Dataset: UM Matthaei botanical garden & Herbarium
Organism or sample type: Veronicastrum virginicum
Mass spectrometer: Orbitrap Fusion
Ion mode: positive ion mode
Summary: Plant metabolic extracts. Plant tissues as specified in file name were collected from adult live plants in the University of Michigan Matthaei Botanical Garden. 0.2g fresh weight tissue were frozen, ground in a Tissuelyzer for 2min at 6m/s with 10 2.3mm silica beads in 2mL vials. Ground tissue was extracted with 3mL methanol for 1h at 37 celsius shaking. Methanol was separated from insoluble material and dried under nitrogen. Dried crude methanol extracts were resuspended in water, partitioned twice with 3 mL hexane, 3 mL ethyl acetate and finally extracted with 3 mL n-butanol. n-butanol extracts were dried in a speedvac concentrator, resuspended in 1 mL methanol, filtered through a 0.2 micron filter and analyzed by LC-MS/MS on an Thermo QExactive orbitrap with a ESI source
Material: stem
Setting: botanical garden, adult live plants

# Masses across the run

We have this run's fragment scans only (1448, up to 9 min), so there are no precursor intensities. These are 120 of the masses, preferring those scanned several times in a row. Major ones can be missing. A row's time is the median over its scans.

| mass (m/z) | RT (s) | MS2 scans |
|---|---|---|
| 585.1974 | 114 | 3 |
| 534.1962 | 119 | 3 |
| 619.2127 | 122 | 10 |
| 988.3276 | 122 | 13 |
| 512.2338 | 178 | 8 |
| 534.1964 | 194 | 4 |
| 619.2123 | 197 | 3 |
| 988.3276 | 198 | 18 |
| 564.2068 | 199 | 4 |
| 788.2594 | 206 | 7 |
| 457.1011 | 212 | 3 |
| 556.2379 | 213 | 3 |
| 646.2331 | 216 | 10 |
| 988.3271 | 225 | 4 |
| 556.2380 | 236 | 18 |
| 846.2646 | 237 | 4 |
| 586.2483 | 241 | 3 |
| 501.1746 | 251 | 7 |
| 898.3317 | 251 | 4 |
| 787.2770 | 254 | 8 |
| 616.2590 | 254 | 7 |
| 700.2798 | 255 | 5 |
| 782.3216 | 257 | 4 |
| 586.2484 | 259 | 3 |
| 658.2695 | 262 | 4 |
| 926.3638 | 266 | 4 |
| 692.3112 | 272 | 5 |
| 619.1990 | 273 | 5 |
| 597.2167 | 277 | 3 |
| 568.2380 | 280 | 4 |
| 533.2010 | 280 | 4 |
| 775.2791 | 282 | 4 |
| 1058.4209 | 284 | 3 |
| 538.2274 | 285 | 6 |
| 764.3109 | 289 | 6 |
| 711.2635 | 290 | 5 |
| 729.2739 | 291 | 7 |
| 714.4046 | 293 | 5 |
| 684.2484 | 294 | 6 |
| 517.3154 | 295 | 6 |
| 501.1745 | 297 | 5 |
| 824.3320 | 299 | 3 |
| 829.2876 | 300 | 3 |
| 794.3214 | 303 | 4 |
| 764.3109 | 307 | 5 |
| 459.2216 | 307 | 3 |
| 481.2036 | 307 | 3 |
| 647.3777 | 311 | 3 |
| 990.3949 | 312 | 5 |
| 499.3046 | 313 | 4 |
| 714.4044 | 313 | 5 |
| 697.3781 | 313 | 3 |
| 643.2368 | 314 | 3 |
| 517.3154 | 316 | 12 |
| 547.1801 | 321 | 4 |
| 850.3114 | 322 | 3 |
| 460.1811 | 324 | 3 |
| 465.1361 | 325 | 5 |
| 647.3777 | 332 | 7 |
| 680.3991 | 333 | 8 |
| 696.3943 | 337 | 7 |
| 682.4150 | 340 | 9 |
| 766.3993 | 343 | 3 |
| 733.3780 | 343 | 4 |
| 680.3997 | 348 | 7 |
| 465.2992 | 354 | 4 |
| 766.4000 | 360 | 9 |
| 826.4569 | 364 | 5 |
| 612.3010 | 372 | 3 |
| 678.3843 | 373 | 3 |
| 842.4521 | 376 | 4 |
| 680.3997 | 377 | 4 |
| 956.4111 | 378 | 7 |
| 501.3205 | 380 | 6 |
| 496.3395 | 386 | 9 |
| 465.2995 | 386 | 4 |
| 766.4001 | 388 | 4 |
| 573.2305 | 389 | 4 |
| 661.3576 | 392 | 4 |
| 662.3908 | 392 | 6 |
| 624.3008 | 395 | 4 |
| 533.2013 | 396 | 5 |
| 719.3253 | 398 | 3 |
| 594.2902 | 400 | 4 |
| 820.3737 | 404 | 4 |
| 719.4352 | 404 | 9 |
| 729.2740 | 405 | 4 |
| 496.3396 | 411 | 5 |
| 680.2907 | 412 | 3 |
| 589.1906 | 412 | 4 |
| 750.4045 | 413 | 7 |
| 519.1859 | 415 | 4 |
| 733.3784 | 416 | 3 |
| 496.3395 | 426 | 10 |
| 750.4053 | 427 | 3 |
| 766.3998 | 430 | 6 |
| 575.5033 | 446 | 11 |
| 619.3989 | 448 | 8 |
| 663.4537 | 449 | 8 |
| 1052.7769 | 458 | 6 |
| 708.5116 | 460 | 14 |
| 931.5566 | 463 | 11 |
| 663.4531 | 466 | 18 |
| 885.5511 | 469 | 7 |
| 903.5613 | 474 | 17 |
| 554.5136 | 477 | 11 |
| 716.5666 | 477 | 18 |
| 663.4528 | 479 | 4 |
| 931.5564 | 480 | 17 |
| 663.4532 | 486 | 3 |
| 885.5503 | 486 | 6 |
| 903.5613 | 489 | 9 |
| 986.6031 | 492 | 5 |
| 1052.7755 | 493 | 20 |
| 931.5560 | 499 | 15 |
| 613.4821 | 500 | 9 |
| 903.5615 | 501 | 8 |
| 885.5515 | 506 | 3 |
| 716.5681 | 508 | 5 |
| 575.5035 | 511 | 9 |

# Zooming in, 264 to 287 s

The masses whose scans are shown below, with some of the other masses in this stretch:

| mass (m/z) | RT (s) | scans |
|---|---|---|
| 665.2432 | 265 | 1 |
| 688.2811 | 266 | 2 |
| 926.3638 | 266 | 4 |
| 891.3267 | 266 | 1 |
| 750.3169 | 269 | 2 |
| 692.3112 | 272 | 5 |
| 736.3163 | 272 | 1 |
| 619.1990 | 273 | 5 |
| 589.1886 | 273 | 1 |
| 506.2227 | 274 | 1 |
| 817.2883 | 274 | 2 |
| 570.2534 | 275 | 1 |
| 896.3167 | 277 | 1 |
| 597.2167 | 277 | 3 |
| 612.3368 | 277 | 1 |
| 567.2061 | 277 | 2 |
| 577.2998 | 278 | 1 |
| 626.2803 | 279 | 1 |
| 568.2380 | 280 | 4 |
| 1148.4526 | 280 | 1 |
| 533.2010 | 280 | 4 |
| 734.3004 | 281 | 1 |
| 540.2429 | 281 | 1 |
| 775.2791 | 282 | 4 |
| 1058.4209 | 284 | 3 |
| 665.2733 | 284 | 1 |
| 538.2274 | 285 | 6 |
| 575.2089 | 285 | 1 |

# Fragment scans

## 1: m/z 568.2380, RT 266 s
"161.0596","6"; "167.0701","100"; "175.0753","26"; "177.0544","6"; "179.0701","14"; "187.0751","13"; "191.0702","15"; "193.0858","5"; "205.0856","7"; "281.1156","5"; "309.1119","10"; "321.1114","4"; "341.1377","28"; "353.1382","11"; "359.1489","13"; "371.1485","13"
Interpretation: Peaks explained: 371.1485 C21H23O6+, 341.1377 C20H21O5+, 191.0702 C11H11O3+, 179.0701 C10H11O3+, 175.0753 C11H11O2+, 167.0701 C9H11O3+. Tentatively Scorzonoside, COc1cc(C2Oc3c(OC)cc(C=CCO)cc3C2CO)cc(OC)c1OC1OC(CO)C(O)C(O)C1O or a related isomer (C27H34O12, [M+NH4]+). (p = 0.52). Class: 2-arylbenzofuran flavonoids.
Candidates for C27H34O12 [M+NH4]+, with the chance of each: Scorzonoside, COc1cc(C2Oc3c(OC)cc(C=CCO)cc3C2CO)cc(OC)c1OC1OC(CO)C(O)C(O)C1O (13%) | COc1cc(C2Oc3c(OC)cc(C=CCO)cc3C2COC2OC(CO)C(O)C(O)C2O)cc(OC)c1O (4%) | something else (83%)

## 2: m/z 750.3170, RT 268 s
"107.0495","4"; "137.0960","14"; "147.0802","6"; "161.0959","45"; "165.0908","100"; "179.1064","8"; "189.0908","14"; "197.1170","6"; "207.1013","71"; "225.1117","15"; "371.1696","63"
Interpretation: Tentative composition C33H52NO18+. (p = 0.51)

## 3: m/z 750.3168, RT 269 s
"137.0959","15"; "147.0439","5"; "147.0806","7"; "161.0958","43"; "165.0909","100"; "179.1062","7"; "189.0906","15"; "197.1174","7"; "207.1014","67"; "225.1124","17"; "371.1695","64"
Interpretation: Tentative composition C33H52NO18+. (p = 0.51)

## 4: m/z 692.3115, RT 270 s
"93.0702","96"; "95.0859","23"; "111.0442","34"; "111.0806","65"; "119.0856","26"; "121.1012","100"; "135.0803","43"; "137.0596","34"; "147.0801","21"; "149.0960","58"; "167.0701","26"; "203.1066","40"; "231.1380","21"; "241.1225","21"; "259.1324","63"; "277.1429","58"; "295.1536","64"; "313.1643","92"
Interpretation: Tentative composition C31H50NO16+. (p = 0.60).
Candidates for C31H46O16 [M+NH4]+, with the chance of each: CC(=CCO)CCC=C(C)C(=O)OCC1(O)COC(OC2C(OC3OC=C(C(=O)O)C4CC(O)C(C)C34)OC(CO)C(O)C2O)C1O (15%) | something else (85%)

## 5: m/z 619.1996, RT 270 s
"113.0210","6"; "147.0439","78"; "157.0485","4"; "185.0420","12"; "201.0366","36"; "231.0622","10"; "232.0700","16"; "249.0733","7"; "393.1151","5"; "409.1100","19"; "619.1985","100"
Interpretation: Likely formula C28H36O14 ([M+Na]+, ion C28H36NaO14+). (p = 0.90)

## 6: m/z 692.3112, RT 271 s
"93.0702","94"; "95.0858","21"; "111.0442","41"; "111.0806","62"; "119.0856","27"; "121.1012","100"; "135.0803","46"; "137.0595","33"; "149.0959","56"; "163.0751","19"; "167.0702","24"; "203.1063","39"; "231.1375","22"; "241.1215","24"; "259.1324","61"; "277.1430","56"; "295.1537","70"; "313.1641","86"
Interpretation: Tentative composition C31H50NO16+. (p = 0.58).
Candidates for C31H46O16 [M+NH4]+, with the chance of each: CC(=CCO)CCC=C(C)C(=O)OCC1(O)COC(OC2C(OC3OC=C(C(=O)O)C4CC(O)C(C)C34)OC(CO)C(O)C2O)C1O (14%) | something else (86%)

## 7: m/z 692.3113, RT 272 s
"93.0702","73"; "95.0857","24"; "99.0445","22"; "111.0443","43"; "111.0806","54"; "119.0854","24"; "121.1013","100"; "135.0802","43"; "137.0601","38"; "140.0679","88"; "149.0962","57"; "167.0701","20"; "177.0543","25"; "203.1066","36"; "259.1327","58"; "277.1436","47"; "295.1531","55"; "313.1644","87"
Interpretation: Peaks explained: 313.1644 C16H25O6+, 121.1013 C9H13+. Tentative composition C31H50NO16+. (p = 0.58). Class: Prenol lipids.
Candidates for C31H46O16 [M+NH4]+, with the chance of each: CC(=CCO)CCC=C(C)C(=O)OCC1(O)COC(OC2C(OC3OC=C(C(=O)O)C4CC(O)C(C)C34)OC(CO)C(O)C2O)C1O (18%) | something else (82%)

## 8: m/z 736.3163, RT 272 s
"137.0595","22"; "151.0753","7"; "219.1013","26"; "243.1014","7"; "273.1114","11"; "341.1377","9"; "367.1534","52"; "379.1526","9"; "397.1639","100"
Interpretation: Likely formula C36H46O15 ([M+NH4]+, ion C36H50NO15+). This scan alone may not settle the call. (p = 0.85)

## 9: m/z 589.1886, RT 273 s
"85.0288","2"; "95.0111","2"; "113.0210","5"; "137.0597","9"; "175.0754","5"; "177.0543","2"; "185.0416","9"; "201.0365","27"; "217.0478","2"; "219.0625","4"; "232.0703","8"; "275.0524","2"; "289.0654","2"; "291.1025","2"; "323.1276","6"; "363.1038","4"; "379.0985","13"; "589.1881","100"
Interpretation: Likely formula C27H34O13 ([M+Na]+, ion C27H34NaO13+). (p = 0.83)

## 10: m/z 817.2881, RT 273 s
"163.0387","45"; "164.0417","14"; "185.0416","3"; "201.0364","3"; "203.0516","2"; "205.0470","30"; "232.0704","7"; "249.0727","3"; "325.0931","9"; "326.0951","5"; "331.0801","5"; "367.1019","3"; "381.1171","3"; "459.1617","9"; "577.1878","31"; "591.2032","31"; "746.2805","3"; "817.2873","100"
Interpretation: Likely formula C38H50O18 ([M+Na]+, ion C38H50NaO18+). This scan alone may not settle the call. (p = 0.82).
Candidates for C38H50O18 [M+Na]+, with the chance of each: COc1cc(C(O)C(CO)Oc2c(OC)cc(C(O)C(CO)Oc3c(OC)cc(C=CCO)cc3OC)cc2OC)ccc1OC1OC(CO)C(O)C(O)C1O (in silico) (10%) | something else (90%)

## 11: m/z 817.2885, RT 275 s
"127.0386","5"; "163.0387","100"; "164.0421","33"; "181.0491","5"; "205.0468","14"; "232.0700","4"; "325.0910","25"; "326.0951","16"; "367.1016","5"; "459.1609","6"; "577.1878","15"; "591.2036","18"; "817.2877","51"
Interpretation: Likely formula C38H50O18 ([M+Na]+, ion C38H50NaO18+). This scan alone may not settle the call. (p = 0.82).
Candidates for C38H50O18 [M+Na]+, with the chance of each: COc1cc(C(O)C(CO)Oc2c(OC)cc(C(O)C(CO)Oc3c(OC)cc(C=CCO)cc3OC)cc2OC)ccc1OC1OC(CO)C(O)C(O)C1O (in silico) (10%) | something else (90%)

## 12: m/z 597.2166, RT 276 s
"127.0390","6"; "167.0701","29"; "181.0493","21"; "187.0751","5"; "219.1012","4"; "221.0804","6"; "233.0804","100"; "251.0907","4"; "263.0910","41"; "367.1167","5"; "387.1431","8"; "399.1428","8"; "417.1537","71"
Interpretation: Comes out with scan 5, and together they fit one molecule, C28H36O14, as [M+Na]+ there and [M+H]+ here. Neutral losses: C6H12O6 to 417.1537. Tentatively COc1cc(C(=O)C2COC(c3cc(OC)c(OC4OC(CO)C(O)C(O)C4O)c(OC)c3)C2CO)cc(OC)c1O or a related isomer (C28H36O14, [M+H]+). (p = 0.52)

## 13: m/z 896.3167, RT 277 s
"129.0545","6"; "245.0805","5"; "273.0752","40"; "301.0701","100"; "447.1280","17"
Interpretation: Assigned product ions: 447.1280 C22H23O10+, 301.0701 C16H13O6+, 273.0752 C15H13O5+, 129.0545 C6H9O3+. Tentative composition C41H54NO21+. (p = 0.63)

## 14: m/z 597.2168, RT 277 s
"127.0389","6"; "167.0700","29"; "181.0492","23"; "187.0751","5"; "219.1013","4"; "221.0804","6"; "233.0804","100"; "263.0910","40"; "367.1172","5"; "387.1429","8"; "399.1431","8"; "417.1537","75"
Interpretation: Comes out with scan 5, and the two masses fit one molecule, C28H36O14, as [M+Na]+ there and [M+H]+ here. Neutral losses: C6H12O6 to 417.1537. Fragment formulas: 417.1537 C22H25O8+, 263.0910 C14H15O5+, 233.0804 C13H13O4+. Tentatively COc1cc(C(=O)C2COC(c3cc(OC)c(OC4OC(CO)C(O)C(O)C4O)c(OC)c3)C2CO)cc(OC)c1O or a related isomer (C28H36O14, [M+H]+). (p = 0.52) Class: Lignan glycosides.

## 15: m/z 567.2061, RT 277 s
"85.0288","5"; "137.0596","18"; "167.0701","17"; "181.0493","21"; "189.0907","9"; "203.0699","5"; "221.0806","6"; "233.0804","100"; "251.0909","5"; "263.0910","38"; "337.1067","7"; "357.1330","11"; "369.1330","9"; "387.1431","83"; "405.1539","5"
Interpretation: Appears at about the same time as scan 9, and the two masses fit one molecule, C27H34O13, as [M+Na]+ there and [M+H]+ here. That would make the ion C27H35O13+.
Candidates for C27H34O13 [M+H]+, with the chance of each: Fraxiresinol 1-O-glucoside, COc1cc(C2OCC3(OC4OC(CO)C(O)C(O)C4O)C(c4cc(OC)c(O)c(OC)c4)OCC23)ccc1O (19%) | COc1cc(CC2C(=O)OCC2C(O)c2cc(OC)c(OC3OC(CO)C(O)C(O)C3O)c(OC)c2)ccc1O (3%) | something else (78%)

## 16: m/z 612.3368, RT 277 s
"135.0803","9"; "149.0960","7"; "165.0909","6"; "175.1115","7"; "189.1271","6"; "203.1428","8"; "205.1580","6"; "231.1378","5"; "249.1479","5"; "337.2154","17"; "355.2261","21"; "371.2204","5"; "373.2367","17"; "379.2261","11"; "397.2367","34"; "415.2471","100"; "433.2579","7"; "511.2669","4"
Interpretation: Likely formula C31H46O11 ([M+NH4]+, ion C31H50NO11+). (p = 0.95)

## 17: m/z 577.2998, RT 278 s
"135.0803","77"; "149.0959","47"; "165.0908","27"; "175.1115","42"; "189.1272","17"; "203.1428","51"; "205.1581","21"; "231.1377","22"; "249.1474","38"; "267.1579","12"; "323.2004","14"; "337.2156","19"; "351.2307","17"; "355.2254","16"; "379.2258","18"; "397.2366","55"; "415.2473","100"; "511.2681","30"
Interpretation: Appears at about the same time as scan 16, and the two masses fit one molecule, C31H46O11, as [M+NH4]+ there and [M+H-H2O]+ here. That would make the ion C31H45O10+.

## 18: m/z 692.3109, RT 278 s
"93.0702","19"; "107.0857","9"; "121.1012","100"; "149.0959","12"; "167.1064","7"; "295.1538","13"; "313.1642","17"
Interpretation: Likely formula C31H46O16 ([M+NH4]+, ion C31H50NO16+). (p = 0.98)

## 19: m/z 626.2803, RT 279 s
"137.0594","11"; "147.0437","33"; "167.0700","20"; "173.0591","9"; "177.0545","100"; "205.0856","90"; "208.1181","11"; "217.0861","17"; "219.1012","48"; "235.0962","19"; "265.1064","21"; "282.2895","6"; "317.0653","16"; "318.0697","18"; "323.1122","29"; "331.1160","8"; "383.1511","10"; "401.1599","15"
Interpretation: Assigned product ions: 219.1012 C13H15O3+, 205.0856 C12H13O3+, 177.0545 C10H9O3+. Tentative composition C30H44NO13+. (p = 0.81)

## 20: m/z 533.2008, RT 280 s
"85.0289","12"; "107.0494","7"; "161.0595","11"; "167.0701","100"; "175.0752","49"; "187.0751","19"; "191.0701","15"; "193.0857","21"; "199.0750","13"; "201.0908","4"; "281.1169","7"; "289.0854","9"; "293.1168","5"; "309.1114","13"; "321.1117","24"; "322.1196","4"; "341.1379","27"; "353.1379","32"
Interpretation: This mass peaks at the same time as that of scan 1, and the two masses fit one molecule, C27H34O12, as [M+NH4]+ there and [M+H-H2O]+ here. From this scan alone: Neutral losses: C6H12O6 to 353.1379. Tentatively COc1cc(C2Oc3c(OC)cc(C=CCO)cc3C2COC2OC(CO)C(O)C(O)C2O)cc(OC)c1O or a related isomer (C27H34O12, [M+H-H2O]+). (p = 0.52) Class: 2-arylbenzofuran flavonoids.

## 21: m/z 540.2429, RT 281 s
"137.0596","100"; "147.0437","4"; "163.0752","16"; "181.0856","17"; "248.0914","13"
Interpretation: Assigned ions: 248.0914 C13H14NO4+, 181.0856 C10H13O3+, 163.0752 C10H11O2+, 137.0596 C8H9O2+. Tentative composition C26H38NO11+. (p = 0.68)

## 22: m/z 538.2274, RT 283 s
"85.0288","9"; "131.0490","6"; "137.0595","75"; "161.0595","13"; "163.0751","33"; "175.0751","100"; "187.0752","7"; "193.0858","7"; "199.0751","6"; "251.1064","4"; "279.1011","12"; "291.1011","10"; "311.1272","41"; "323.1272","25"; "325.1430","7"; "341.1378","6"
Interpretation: Fragments: 311.1272 C19H19O4+, 175.0751 C11H11O2+, 137.0595 C8H9O2+. Tentatively COc1cc(C2Oc3c(OC)cc(C=CCO)cc3C2COC2OC(CO)C(O)C(O)C2O)ccc1O or a related isomer (C26H32O11, [M+NH4]+). (p = 0.52) Class: 2-arylbenzofuran flavonoids.

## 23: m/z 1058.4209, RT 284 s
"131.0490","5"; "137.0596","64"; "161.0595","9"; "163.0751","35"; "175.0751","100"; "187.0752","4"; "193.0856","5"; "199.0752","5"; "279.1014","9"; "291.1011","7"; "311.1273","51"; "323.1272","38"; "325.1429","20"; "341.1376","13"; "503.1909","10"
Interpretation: Comes out with scan 22, and together they fit one molecule, C26H32O11, as [M+NH4]+ there and [2M+NH4]+ here. The ion is then C52H68NO22+.

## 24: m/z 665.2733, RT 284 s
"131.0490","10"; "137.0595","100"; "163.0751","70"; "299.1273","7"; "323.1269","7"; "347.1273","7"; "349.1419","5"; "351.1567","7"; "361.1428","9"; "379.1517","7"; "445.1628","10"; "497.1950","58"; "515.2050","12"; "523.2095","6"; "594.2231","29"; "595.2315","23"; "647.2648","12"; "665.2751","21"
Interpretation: Neutral losses: H2O to 647.2648. Candidate ion formulas, none certain: C38H42NaO9+ 0.26; C32H45N2O11S+ 0.10.

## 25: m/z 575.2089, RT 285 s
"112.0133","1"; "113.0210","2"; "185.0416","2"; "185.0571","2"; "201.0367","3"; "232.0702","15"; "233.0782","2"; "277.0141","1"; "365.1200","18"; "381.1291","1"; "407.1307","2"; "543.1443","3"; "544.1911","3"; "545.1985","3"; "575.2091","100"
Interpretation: Likely formula C27H36O12 ([M+Na]+, ion C27H36NaO12+). (p = 0.98).
Candidates for C27H36O12 [M+Na]+, with the chance of each: COc1cc(C(O)C(C)Oc2c(OC)cc(C=CCO)cc2OC)ccc1OC1OC(CO)C(O)C(O)C1O (8%) | COc1cc(C(OC)C(COC2OC(CO)C(O)C(O)C2O)Oc2ccc(C=CCO)cc2OC)ccc1O (in silico) (5%) | COc1cc(C(OC2OC(CO)C(O)C(O)C2O)C(C)Oc2c(OC)cc(C=CCO)cc2OC)ccc1O (in silico) (3%) | something else (84%)

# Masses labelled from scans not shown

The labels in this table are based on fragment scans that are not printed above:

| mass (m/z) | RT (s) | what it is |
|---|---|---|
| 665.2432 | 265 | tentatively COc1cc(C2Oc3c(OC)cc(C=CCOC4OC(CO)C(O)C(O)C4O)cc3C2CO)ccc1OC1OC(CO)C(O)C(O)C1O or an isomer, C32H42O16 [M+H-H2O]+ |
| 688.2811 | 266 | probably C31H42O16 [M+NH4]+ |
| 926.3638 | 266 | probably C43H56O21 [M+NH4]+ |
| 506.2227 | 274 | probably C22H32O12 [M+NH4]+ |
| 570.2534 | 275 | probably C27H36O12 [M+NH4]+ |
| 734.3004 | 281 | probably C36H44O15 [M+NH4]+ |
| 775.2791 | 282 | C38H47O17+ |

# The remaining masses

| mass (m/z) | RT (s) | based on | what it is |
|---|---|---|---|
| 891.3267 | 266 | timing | probably [M+H-H2O]+ of the molecule that gives 926.3638 (C43H56O21) |
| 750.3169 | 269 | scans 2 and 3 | tentatively C33H52NO18+ |
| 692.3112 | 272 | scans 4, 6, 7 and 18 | probably C31H46O16 [M+NH4]+ |
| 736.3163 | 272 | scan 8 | probably C36H46O15 [M+NH4]+ |
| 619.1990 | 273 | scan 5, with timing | probably [M+Na]+ of the molecule that gives 597.2167 (C28H36O14) |
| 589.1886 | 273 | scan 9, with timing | probably [M+Na]+ of the molecule that gives 567.2061 (C27H34O13) |
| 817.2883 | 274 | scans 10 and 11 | probably C38H50O18 [M+Na]+ |
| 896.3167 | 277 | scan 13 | tentatively C41H54NO21+ |
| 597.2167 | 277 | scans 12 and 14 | tentatively COc1cc(C(=O)C2COC(c3cc(OC)c(OC4OC(CO)C(O)C(O)C4O)c(OC)c3)C2CO)cc(OC)c1O or an isomer, C28H36O14 [M+H]+ |
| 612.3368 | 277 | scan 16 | probably C31H46O11 [M+NH4]+ |
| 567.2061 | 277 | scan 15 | probably C27H34O13 [M+H]+ |
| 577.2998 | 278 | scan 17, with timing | probably [M+H-H2O]+ of the molecule that gives 612.3368 (C31H46O11) |
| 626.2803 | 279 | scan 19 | tentatively C30H44NO13+ |
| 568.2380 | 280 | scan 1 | tentatively Scorzonoside or an isomer, C27H34O12 [M+NH4]+ |
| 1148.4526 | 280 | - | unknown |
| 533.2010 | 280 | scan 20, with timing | tentatively COc1cc(C2Oc3c(OC)cc(C=CCO)cc3C2COC2OC(CO)C(O)C(O)C2O)cc(OC)c1O or an isomer, C27H34O12 [M+H-H2O]+, though it may just be [M+H-H2O]+ of the molecule that gives 568.2380 (tentatively Scorzonoside or an isomer) |
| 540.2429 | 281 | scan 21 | tentatively C26H38NO11+ |
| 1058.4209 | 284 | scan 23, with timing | probably [2M+NH4]+ of the molecule that gives 538.2274 (C26H32O11) |
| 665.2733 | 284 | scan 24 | unknown |
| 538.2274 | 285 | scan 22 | tentatively COc1cc(C2Oc3c(OC)cc(C=CCO)cc3C2COC2OC(CO)C(O)C(O)C2O)ccc1O or an isomer, C26H32O11 [M+NH4]+ |
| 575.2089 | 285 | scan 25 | probably C27H36O12 [M+Na]+ |

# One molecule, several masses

- At 266 s, 2 masses probably come from one molecule, C43H56O21: 926.3638 [M+NH4]+ and 891.3267 [M+H-H2O]+.
- At 277 s, 2 masses probably come from one molecule, tentatively COc1cc(C(=O)C2COC(c3cc(OC)c(OC4OC(CO)C(O)C(O)C4O)c(OC)c3)C2CO)cc(OC)c1O or an isomer (C28H36O14): 597.2167 [M+H]+ and 619.1990 [M+Na]+.
- At 277 s, 2 masses probably come from one molecule, C31H46O11: 612.3368 [M+NH4]+ and 577.2998 [M+H-H2O]+.
- At 277 s, 2 masses probably come from one molecule, C27H34O13: 567.2061 [M+H]+ and 589.1886 [M+Na]+.
- At 285 s, 2 masses probably come from one molecule, tentatively COc1cc(C2Oc3c(OC)cc(C=CCO)cc3C2COC2OC(CO)C(O)C(O)C2O)ccc1O or an isomer (C26H32O11): 538.2274 [M+NH4]+ and 1058.4209 [2M+NH4]+.